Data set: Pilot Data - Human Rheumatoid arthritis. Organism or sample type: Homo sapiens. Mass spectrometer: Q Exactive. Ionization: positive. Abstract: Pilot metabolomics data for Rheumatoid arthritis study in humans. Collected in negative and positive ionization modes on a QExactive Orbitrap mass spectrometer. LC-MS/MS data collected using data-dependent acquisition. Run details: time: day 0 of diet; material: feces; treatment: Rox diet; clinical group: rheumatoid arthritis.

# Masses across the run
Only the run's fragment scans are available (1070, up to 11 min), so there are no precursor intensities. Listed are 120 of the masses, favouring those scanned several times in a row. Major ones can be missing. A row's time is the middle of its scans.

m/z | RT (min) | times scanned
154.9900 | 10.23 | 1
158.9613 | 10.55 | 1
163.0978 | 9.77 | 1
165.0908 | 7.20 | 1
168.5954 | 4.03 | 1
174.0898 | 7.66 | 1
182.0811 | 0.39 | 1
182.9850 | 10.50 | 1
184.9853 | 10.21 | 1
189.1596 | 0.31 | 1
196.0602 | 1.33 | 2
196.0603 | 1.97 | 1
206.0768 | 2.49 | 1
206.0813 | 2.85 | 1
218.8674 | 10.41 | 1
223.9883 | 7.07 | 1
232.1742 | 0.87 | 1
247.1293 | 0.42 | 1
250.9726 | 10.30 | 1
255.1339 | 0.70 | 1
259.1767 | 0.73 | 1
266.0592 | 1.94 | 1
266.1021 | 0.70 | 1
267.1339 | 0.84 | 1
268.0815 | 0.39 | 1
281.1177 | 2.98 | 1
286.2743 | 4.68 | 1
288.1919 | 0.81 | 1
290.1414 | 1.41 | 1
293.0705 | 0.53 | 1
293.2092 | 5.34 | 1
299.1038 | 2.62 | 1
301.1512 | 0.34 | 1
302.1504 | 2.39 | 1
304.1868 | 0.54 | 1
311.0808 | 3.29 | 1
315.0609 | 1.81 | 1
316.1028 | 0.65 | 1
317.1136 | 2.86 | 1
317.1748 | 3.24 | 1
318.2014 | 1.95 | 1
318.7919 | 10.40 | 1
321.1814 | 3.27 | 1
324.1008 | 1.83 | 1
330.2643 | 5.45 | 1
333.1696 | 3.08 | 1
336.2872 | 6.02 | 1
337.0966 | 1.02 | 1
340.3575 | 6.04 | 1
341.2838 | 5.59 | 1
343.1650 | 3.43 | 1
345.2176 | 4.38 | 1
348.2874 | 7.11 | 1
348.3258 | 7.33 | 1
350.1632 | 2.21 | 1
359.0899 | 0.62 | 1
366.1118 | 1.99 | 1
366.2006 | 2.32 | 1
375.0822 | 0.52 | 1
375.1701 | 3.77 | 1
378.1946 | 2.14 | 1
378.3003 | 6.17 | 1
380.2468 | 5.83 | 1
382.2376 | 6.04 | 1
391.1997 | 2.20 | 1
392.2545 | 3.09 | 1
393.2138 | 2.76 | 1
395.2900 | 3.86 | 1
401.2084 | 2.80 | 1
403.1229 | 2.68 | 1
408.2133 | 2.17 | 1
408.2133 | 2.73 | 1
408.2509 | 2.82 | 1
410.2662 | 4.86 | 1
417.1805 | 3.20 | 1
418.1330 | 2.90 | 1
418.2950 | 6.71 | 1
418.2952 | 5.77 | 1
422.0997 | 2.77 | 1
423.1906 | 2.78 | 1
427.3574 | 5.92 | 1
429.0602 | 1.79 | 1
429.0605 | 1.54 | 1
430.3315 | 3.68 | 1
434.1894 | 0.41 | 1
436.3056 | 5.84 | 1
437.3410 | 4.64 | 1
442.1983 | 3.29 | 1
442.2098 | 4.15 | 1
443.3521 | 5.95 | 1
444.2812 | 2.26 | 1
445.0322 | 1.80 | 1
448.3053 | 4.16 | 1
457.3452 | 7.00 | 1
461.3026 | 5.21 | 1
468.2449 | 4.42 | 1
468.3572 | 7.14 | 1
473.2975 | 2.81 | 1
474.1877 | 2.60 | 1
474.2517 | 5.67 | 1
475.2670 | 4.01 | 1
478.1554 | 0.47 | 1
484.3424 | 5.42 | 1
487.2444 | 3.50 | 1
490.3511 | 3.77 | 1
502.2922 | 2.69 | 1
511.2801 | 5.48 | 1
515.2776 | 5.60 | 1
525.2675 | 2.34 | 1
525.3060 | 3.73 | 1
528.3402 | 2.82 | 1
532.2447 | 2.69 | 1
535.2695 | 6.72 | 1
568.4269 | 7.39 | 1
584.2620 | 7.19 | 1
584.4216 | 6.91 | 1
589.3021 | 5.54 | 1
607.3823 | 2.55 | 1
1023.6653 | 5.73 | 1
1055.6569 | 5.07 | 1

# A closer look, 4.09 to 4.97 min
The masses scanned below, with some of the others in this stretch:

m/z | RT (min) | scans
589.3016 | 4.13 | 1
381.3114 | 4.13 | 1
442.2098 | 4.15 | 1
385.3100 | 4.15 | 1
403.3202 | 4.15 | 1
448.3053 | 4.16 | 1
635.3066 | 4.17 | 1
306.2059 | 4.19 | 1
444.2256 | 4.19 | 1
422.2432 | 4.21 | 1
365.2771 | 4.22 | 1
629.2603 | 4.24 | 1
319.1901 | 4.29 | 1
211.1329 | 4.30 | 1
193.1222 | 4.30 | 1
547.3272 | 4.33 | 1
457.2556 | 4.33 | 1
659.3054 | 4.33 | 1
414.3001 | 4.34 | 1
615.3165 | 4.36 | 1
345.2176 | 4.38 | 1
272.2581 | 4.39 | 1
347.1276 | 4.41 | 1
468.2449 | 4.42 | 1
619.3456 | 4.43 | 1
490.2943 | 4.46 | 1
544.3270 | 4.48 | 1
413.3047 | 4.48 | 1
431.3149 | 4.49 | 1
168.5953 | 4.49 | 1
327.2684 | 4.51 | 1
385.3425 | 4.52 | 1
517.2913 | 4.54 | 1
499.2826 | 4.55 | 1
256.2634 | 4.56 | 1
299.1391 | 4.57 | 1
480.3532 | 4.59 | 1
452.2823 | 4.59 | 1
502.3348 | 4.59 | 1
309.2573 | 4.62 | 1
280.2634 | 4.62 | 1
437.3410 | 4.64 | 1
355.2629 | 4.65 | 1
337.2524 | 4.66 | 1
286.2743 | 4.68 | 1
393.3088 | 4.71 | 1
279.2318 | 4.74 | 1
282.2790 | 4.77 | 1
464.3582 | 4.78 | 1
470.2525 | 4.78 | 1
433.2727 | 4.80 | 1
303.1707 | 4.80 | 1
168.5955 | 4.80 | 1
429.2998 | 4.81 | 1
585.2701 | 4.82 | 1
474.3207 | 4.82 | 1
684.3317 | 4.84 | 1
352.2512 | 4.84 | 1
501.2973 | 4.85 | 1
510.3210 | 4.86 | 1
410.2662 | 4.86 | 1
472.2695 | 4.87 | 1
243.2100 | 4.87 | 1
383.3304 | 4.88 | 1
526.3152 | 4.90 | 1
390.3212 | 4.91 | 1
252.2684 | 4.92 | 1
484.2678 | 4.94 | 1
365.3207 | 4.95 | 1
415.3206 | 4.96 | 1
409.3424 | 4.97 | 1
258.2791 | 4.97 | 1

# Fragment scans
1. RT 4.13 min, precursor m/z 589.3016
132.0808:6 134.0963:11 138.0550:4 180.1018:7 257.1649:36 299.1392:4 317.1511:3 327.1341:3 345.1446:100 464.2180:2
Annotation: Likely formula C33H40N4O6 ([M+H]+, ion C33H41N4O6+). Estimated probability 0.93. Likely class: Tetrapyrroles and derivatives.
Structure candidates for C33H40N4O6 [M+H]+, most likely first: C=CC1=C(C)C(=O)NC1Cc1[nH]c(Cc2[nH]c3c(c2C)C(=O)CC3=C2NC(C(=O)O)C(C)C2CCC(=O)O)c(CC)c1C (33%); C=CC1=C(C)C(=O)NC1Cc1[nH]c(Cc2[nH]c3c(c2C)C(=O)CC3=C2NC(CC(=O)O)C(C)C2CC(=O)O)c(CC)c1C (8%); CC=C1C(Cc2[nH]c(Cc3[nH]c(CC4=NC(=O)C(CC)=C4C)c(C)c3CCC(=O)O)c(CCC(=O)O)c2C)=NC(=O)C1C (6%); not listed (53%)
Assigned peaks: 132.0808 C9H10N+; 134.0963 C9H12N+; 180.1018 C10H14NO2+; 257.1649 C16H21N2O+; 345.1446 C18H21N2O5+

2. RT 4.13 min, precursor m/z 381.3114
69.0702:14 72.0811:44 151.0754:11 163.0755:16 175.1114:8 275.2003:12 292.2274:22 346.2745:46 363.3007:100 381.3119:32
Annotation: Likely formula C22H40N2O3 ([M+H]+, ion C22H41N2O3+). Estimated probability 0.94.
Assigned peaks: 69.0702 C5H9+; 72.0811 C4H10N+; 151.0754 C9H11O2+; 163.0755 C10H11O2+; 175.1114 C12H15O+; 292.2274 C18H30NO2+ (loss of C4H11NO); 346.2745 C22H36NO2+ (loss of H2O + NH3); 363.3007 C22H39N2O2+ (loss of H2O); 381.3119 precursor

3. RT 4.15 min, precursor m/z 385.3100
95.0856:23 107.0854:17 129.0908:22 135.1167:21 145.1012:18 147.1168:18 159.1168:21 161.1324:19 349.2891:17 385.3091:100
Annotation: Composition C26H41O2+; not identified further. Estimated probability 1.00. Likely class: Steroids and steroid derivatives.
Assigned peaks: 95.0856 C7H11+; 107.0854 C8H11+; 129.0908 C7H13O2+; 135.1167 C10H15+; 145.1012 C11H13+; 147.1168 C11H15+; 159.1168 C12H15+; 161.1324 C12H17+; 349.2891 C26H37+ (loss of 2 H2O); 385.3091 precursor

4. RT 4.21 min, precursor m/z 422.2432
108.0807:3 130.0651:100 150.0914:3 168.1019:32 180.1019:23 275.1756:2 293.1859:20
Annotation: Likely formula C25H31N3O3 ([M+H]+, ion C25H32N3O3+). Estimated probability 0.90.
Assigned peaks: 130.0651 C9H8N+; 168.1019 C9H14NO2+; 180.1019 C10H14NO2+; 293.1859 C16H25N2O3+

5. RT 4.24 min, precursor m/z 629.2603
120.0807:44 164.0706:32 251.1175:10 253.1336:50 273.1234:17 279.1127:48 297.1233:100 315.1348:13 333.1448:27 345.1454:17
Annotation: Small ions: 120.0807 C8H10N+. Possible markers: 120.0807 (phenylalanine immonium). Tentative formulas, best first: C34H37N4O8+ 0.12. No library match.

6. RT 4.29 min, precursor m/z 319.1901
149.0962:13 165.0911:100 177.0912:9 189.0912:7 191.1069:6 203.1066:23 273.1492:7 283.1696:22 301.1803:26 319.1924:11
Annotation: Composition C19H27O4+; not identified further. Estimated probability 1.00.
Assigned peaks: 149.0962 C10H13O+; 165.0911 C10H13O2+; 177.0912 C11H13O2+; 189.0912 C12H13O2+; 191.1069 C12H15O2+; 203.1066 C13H15O2+; 273.1492 C17H21O3+ (loss of C2H6O); 283.1696 C19H23O2+ (loss of 2 H2O); 301.1803 C19H25O3+ (loss of H2O); 319.1924 precursor

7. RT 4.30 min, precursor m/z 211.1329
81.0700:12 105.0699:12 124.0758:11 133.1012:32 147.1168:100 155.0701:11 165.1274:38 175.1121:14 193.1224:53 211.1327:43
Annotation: Composition C12H19O3+; not identified further. Estimated probability 1.00.
Assigned peaks: 81.0700 C6H9+; 105.0699 C8H9+; 133.1012 C10H13+ (loss of C2H6O3); 147.1168 C11H15+ (loss of CH2O2 + H2O); 155.0701 C8H11O3+ (loss of C4H8); 165.1274 C11H17O+ (loss of CH2O2); 175.1121 C12H15O+ (loss of 2 H2O); 193.1224 C12H17O2+ (loss of H2O); 211.1327 precursor

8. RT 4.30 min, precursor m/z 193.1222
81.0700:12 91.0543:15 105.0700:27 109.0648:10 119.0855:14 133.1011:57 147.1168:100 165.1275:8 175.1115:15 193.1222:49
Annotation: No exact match. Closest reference: Methyl jasmonate, CCC=CCC1C(=O)CCC1CC(=O)OC ([M+H-H2O]+ 207.1380), shifted by -14.0157 (-CH2). That gives C12H17O2+. Treat the relationship as a lead only.
Assigned peaks: 81.0700 C6H9+; 91.0543 C7H7+; 105.0700 C8H9+ (loss of C4H8O2); 109.0648 C7H9O+ (loss of C5H8O); 119.0855 C9H11+ (loss of C3H6O2); 133.1011 C10H13+ (loss of C2H4O2); 147.1168 C11H15+ (loss of CH2O2); 165.1275 C11H17O+ (loss of CO); 175.1115 C12H15O+ (loss of H2O); 193.1222 precursor

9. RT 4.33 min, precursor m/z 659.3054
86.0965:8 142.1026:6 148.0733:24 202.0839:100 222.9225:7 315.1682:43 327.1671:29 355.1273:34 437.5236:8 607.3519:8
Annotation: Tentative composition C34H44N4NaO8+. Estimated probability 0.57.
Assigned peaks: 86.0965 C5H12N+; 148.0733 C7H11NNaO+; 202.0839 C10H13NNaO2+; 315.1682 C16H24N2NaO3+; 355.1273 C17H20N2NaO5+

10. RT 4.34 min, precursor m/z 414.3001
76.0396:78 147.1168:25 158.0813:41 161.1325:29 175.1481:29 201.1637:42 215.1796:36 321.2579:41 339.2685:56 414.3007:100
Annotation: Composition C26H40NO3+; not identified further. Estimated probability 1.00. Likely class: Steroids and steroid derivatives.
Assigned peaks: 76.0396 C2H6NO2+; 147.1168 C11H15+; 158.0813 C7H12NO3+; 161.1325 C12H17+; 175.1481 C13H19+; 201.1637 C15H21+; 215.1796 C16H23+; 321.2579 C24H33+ (loss of C2H7NO3); 339.2685 C24H35O+ (loss of C2H5NO2); 414.3007 precursor

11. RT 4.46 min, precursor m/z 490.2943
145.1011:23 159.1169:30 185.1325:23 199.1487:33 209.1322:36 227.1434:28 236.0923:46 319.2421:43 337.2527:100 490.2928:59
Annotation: Tentative formulas, best first: C31H40NO4+ 0.67. Top candidate: [M+H]+ of C31H39NO4. Under C31H40NO4+: assigned ions: 337.2527 C24H33O+, 319.2421 C24H31+, 236.0923 C12H14NO4+, 227.1434 C16H19O+, 209.1322 C16H17+, 199.1487 C15H19+, 185.1325 C14H17+, 159.1169 C12H15+, 145.1011 C11H13+. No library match. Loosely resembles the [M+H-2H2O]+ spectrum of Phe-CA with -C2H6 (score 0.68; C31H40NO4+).

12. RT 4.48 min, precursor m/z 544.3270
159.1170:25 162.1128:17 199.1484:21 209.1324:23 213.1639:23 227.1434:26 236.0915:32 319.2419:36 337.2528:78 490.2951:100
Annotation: Likely formula C31H45NO7 ([M+H]+, ion C31H46NO7+). Estimated probability 0.91. Likely class: Steroids and steroid derivatives.
Structure candidates for C31H45NO7 [M+H]+, most likely first: CC(CCC(=O)Nc1ccc(O)c(C(=O)O)c1)C1CCC2C3C(O)CC4CC(O)CCC4(C)C3CC(O)C12C (in silico) (17%); not listed (83%)
Assigned peaks: 159.1170 C12H15+; 162.1128 C7H16NO3+; 199.1484 C15H19+; 209.1324 C16H17+; 213.1639 C16H21+; 227.1434 C16H19O+; 236.0915 C12H14NO4+; 319.2419 C24H31+; 337.2528 C24H33O+; 490.2951 C31H40NO4+ (loss of 3 H2O)

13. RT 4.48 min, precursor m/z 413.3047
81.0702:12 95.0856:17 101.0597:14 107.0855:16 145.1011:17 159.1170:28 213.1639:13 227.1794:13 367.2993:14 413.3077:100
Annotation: Composition C27H41O3+; not identified further. Estimated probability 1.00. Likely class: Steroids and steroid derivatives.
Assigned peaks: 81.0702 C6H9+; 95.0856 C7H11+; 101.0597 C5H9O2+; 107.0855 C8H11+; 145.1011 C11H13+; 159.1170 C12H15+; 213.1639 C16H21+; 227.1794 C17H23+; 367.2993 C26H39O+ (loss of CH2O2); 413.3077 precursor

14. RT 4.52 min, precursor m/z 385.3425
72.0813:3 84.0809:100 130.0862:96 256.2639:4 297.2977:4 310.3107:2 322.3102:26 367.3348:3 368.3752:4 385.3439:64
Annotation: Likely formula C22H44N2O3 ([M+H]+, ion C22H45N2O3+). Estimated probability 0.94. Likely class: Carboxylic acids and derivatives.
Structure candidates for C22H44N2O3 [M+H]+, most likely first: 2-amino-6-(hexadecanoylamino)hexanoic acid, CCCCCCCCCCCCCCCC(=O)NCCCCC(N)C(=O)O (18%); Lys-C16:0, CCCCCCCCCCCCCCCC(=O)NC(CCCCN)C(=O)O (12%); not listed (70%)
Assigned peaks: 84.0809 C5H10N+; 130.0862 C6H12NO2+; 322.3102 C21H40NO+ (loss of CH5NO2); 385.3439 precursor

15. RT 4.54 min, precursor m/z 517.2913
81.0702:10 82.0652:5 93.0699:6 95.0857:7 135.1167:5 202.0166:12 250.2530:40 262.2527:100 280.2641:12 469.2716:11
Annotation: Small ions: 135.1167 C10H15+, 95.0857 C7H11+, 93.0699 C7H9+, 82.0652 C5H8N+, 81.0702 C6H9+. No confident formula. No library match.

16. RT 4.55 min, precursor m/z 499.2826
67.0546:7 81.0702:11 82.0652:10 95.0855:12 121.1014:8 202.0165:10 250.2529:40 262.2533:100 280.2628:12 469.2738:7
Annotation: Small ions: 121.1014 C9H13+, 95.0855 C7H11+, 82.0652 C5H8N+, 81.0702 C6H9+, 67.0546 C5H7+. Tentative formulas, best first: C25H43N2O6S+ 0.14. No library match.

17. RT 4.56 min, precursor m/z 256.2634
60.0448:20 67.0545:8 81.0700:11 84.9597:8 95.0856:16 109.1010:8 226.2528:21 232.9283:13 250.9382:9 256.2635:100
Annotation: Composition C16H34NO+; not identified further. Estimated probability 1.00.
Assigned peaks: 60.0448 C2H6NO+; 67.0545 C5H7+; 81.0700 C6H9+; 95.0856 C7H11+; 109.1010 C8H13+; 226.2528 C15H32N+ (loss of CH2O); 256.2635 precursor

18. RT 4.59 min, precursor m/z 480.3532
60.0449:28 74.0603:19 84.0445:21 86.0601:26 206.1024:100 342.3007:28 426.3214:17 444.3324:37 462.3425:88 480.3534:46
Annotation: Composition C24H50NO8+; not identified further. Estimated probability 0.98.
Assigned peaks: 60.0449 C2H6NO+; 74.0603 C3H8NO+; 84.0445 C4H6NO+; 86.0601 C4H8NO+; 206.1024 C8H16NO5+; 342.3007 C20H40NO3+; 426.3214 C24H44NO5+ (loss of 3 H2O); 444.3324 C24H46NO6+ (loss of 2 H2O); 462.3425 C24H48NO7+ (loss of H2O); 480.3534 precursor

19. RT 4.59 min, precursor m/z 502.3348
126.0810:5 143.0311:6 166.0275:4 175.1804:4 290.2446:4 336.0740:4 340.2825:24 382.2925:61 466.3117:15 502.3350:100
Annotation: Likely formula C24H49NO8 ([M+Na]+, ion C24H49NNaO8+). This ion alone may not settle the call. Estimated probability 0.91.
Assigned peaks: 143.0311 C4H8NaO4+; 290.2446 C17H33NNaO+; 340.2825 C18H39NNaO3+; 382.2925 C20H41NNaO4+; 502.3350 precursor

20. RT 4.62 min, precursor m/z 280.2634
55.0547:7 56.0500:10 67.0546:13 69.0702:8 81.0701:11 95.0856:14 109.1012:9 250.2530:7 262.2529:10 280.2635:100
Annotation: Composition C18H34NO+; not identified further. Estimated probability 0.99.
Assigned peaks: 55.0547 C4H7+; 56.0500 C3H6N+; 67.0546 C5H7+; 69.0702 C5H9+; 81.0701 C6H9+; 95.0856 C7H11+; 109.1012 C8H13+; 250.2530 C17H32N+ (loss of CH2O); 262.2529 C18H32N+ (loss of H2O); 280.2635 precursor

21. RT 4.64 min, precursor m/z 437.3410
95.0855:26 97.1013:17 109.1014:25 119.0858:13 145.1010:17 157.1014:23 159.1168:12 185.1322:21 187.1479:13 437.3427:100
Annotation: Composition C30H45O2+; not identified further. Estimated probability 1.00.
Assigned peaks: 95.0855 C7H11+; 97.1013 C7H13+; 109.1014 C8H13+; 119.0858 C9H11+; 145.1010 C11H13+; 157.1014 C12H13+; 159.1168 C12H15+; 185.1322 C14H17+; 187.1479 C14H19+; 437.3427 precursor

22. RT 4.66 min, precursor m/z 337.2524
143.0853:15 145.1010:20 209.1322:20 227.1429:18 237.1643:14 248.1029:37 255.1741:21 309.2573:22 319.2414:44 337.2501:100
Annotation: Mass differences fit H2O to 319.2414, CO to 309.2573. Small ions: 145.1010 C11H13+, 143.0853 C11H11+. No confident formula. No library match.

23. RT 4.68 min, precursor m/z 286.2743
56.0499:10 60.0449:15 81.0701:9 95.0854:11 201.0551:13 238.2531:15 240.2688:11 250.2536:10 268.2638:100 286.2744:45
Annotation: Likely formula C17H35NO2 ([M+H]+, ion C17H36NO2+). Estimated probability 0.78.
Structure candidates for C17H35NO2 [M+H]+, most likely first: 3-dehydro-15-methylhexadecasphinganine, CC(C)CCCCCCCCCCCC(=O)C(N)CO (11%); not listed (89%)
Assigned peaks: 56.0499 C3H6N+; 60.0449 C2H6NO+; 81.0701 C6H9+; 95.0854 C7H11+; 238.2531 C16H32N+ (loss of CH4O2); 240.2688 C16H34N+ (loss of CH2O2); 250.2536 C17H32N+ (loss of 2 H2O); 268.2638 C17H34NO+ (loss of H2O); 286.2744 precursor

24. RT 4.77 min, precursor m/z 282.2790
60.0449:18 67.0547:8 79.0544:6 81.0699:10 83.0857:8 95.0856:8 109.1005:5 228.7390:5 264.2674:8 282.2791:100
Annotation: Composition C18H36NO+; not identified further. Estimated probability 1.00.
Assigned peaks: 60.0449 C2H6NO+; 67.0547 C5H7+; 79.0544 C6H7+; 81.0699 C6H9+; 83.0857 C6H11+; 95.0856 C7H11+; 109.1005 C8H13+; 282.2791 precursor

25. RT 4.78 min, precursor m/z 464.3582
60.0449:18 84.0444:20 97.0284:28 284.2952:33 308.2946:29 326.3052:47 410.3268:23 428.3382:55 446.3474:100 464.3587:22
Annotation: Likely formula C24H49NO7 ([M+H]+, ion C24H50NO7+). Estimated probability 0.97.
Assigned peaks: 60.0449 C2H6NO+; 84.0444 C4H6NO+; 97.0284 C5H5O2+; 284.2952 C18H38NO+; 326.3052 C20H40NO2+; 410.3268 C24H44NO4+ (loss of 3 H2O); 428.3382 C24H46NO5+ (loss of 2 H2O); 446.3474 C24H48NO6+ (loss of H2O); 464.3587 precursor

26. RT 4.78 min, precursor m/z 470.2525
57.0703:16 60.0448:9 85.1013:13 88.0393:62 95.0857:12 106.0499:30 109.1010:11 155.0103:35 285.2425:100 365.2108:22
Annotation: Tentatively the lipid LPS 14:0 (C20H40NO9P, [M+H]+). Estimated probability 0.58.
Assigned peaks: 57.0703 C4H9+; 60.0448 C2H6NO+; 85.1013 C6H13+; 88.0393 C3H6NO2+; 95.0857 C7H11+; 106.0499 C3H8NO3+; 109.1010 C8H13+; 155.0103 C3H8O5P+; 285.2425 C17H33O3+

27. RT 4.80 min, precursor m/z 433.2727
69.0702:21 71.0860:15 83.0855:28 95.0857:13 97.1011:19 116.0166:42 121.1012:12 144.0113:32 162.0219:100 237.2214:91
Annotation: Tentative composition C21H41N2O5S+. Estimated probability 0.69.
Structure candidates for C21H40N2O5S [M+H]+, most likely first: CCCCCCCCCCCCCC(O)CC(=O)NC(CS)C(=O)NCC(=O)O (in silico) (18%); not listed (82%)
Assigned peaks: 69.0702 C5H9+; 71.0860 C5H11+; 83.0855 C6H11+; 95.0857 C7H11+; 97.1011 C7H13+; 116.0166 C4H6NOS+; 121.1012 C9H13+; 144.0113 C5H6NO2S+; 162.0219 C5H8NO3S+; 237.2214 C16H29O+

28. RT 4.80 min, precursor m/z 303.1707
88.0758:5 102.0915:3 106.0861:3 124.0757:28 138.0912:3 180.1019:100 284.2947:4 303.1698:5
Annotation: Tentative composition C17H23N2O3+. Estimated probability 0.53.
Assigned peaks: 88.0758 C4H10NO+; 124.0757 C7H10NO+; 180.1019 C10H14NO2+; 303.1698 precursor

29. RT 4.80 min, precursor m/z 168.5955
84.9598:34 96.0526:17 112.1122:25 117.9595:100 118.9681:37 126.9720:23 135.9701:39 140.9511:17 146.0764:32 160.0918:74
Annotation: No confident formula. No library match.

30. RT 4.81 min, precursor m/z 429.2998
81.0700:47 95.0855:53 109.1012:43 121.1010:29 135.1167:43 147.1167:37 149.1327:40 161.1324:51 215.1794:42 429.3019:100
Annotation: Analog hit: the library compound | CC(CC(O)C(=O)O)C1CCC2C3C(O)CC4CC(O)CCC4(C)C3CCC12C | [M+H-2H2O]+ | delta +56.0262 | +C3H4O. That gives C27H41O4+. Treat the relationship as a lead only.
Assigned peaks: 95.0855 C7H11+; 109.1012 C8H13+; 121.1010 C9H13+; 135.1167 C10H15+; 147.1167 C11H15+; 149.1327 C11H17+; 161.1324 C12H17+; 215.1794 C16H23+; 429.3019 precursor

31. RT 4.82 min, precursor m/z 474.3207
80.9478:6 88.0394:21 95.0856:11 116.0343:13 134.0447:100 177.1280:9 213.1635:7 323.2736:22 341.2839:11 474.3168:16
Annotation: Tentative composition C28H44NO5+. Estimated probability 0.76.
Structure candidates for C28H45NO6 [M+H-H2O]+, most likely first: aspartylolithocholic acid, CC(CCC(=O)NC(CC(=O)O)C(=O)O)C1CCC2C3CCC4CC(O)CCC4(C)C3CCC12C (29%); Lith-O-Asp, CC(CCC(=O)O)C1CCC2C3CCC4CC(OC(=O)C(N)CC(=O)O)CCC4(C)C3CCC12C (26%); not listed (45%)
Assigned peaks: 88.0394 C3H6NO2+; 95.0856 C7H11+; 116.0343 C4H6NO3+; 134.0447 C4H8NO4+; 177.1280 C12H17O+; 213.1635 C16H21+; 323.2736 C24H35+; 341.2839 C24H37O+; 474.3168 precursor

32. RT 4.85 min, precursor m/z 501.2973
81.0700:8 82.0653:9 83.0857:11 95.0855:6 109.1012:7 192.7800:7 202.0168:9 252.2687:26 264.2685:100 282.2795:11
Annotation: Tentative composition C26H46O7P+. This ion alone may not settle the call. Much of the strong signal is not assigned to this ion.

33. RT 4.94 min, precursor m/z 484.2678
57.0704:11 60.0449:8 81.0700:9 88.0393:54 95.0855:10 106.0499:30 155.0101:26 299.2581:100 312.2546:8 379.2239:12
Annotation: Tentatively the lipid LPS 15:0 (C21H42NO9P, [M+H]+). Estimated probability 0.60.
Assigned peaks: 57.0704 C4H9+; 60.0449 C2H6NO+; 81.0700 C6H9+; 88.0393 C3H6NO2+; 95.0855 C7H11+; 106.0499 C3H8NO3+; 155.0101 C3H8O5P+; 299.2581 C18H35O3+; 379.2239 C18H36O6P+

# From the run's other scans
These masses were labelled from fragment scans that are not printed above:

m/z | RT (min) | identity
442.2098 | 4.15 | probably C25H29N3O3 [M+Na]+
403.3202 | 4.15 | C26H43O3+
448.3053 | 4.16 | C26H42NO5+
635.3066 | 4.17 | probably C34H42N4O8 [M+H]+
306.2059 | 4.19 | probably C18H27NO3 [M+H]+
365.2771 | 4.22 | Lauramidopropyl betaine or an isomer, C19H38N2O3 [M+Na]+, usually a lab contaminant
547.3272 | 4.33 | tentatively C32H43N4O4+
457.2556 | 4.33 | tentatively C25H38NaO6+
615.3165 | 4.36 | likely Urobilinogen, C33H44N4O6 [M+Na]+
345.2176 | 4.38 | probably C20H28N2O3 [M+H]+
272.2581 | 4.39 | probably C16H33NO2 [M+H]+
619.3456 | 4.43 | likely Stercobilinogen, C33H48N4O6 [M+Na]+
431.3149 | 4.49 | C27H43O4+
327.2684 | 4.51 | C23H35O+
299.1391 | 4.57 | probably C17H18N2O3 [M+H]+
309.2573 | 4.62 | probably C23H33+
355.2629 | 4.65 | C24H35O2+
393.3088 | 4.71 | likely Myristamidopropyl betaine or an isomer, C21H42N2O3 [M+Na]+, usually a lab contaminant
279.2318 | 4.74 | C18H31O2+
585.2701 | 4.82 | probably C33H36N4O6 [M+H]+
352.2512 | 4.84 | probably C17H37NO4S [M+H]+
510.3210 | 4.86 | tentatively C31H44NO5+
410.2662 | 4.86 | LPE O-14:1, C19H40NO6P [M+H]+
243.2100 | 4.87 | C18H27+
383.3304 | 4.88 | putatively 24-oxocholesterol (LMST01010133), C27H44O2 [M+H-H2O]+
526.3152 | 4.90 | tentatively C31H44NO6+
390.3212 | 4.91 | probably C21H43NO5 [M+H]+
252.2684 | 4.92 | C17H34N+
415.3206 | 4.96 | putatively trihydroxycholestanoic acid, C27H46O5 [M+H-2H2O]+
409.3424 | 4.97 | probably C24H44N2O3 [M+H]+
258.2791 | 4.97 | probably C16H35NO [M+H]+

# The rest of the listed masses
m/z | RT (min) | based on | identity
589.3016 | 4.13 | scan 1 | probably C33H40N4O6 [M+H]+
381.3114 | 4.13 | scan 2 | probably C22H40N2O3 [M+H]+
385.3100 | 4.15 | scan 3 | C26H41O2+
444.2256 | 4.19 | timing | probably [M+Na]+ of the molecule that gives 422.2432 (C25H31N3O3)
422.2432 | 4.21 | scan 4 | probably C25H31N3O3 [M+H]+
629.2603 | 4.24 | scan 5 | unassigned
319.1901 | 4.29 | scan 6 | C19H27O4+
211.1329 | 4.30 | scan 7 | C12H19O3+
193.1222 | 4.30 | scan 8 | C12H17O2+
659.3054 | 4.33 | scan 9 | tentatively C34H44N4NaO8+
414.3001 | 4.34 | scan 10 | C26H40NO3+
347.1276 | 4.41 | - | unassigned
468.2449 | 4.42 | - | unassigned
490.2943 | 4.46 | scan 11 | unassigned
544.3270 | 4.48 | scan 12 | probably C31H45NO7 [M+H]+
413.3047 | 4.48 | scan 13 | C27H41O3+
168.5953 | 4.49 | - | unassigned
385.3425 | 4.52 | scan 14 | probably C22H44N2O3 [M+H]+
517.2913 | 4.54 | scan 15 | unassigned
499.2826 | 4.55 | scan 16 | unassigned
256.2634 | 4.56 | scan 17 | C16H34NO+
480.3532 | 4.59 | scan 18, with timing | probably [M+H]+ of the molecule that gives 502.3348 (C24H49NO8)
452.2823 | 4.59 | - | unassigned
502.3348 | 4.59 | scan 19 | probably C24H49NO8 [M+Na]+
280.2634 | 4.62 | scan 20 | C18H34NO+
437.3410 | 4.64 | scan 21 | C30H45O2+
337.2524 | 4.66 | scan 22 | unassigned
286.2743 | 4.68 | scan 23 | probably C17H35NO2 [M+H]+
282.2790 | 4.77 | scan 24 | C18H36NO+
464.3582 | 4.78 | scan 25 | probably C24H49NO7 [M+H]+
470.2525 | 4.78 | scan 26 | tentatively LPS 14:0, C20H40NO9P [M+H]+
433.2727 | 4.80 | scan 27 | tentatively C21H41N2O5S+
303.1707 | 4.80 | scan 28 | tentatively C17H23N2O3+
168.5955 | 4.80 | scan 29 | unassigned
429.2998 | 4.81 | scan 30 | C27H41O4+
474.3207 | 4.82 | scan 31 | tentatively C28H44NO5+
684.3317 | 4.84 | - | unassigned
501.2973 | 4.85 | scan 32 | tentatively C26H46O7P+ (the spectrum may be mixed)
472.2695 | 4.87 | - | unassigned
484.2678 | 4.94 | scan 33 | tentatively LPS 15:0, C21H42NO9P [M+H]+
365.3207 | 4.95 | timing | probably [M+H-2H2O]+ of the molecule that gives 383.3304 (putatively 24-oxocholesterol (LMST01010133))

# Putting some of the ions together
- At 4.21 min, 2 masses probably come from one molecule, C25H31N3O3: 422.2432 [M+H]+ and 444.2256 [M+Na]+.
- At 4.59 min, 2 masses probably come from one molecule, C24H49NO8: 502.3348 [M+Na]+ and 480.3532 [M+H]+.
- At 4.88 min, 2 masses probably come from one molecule, putatively 24-oxocholesterol (LMST01010133) (C27H44O2): 383.3304 [M+H-H2O]+ and 365.3207 [M+H-2H2O]+.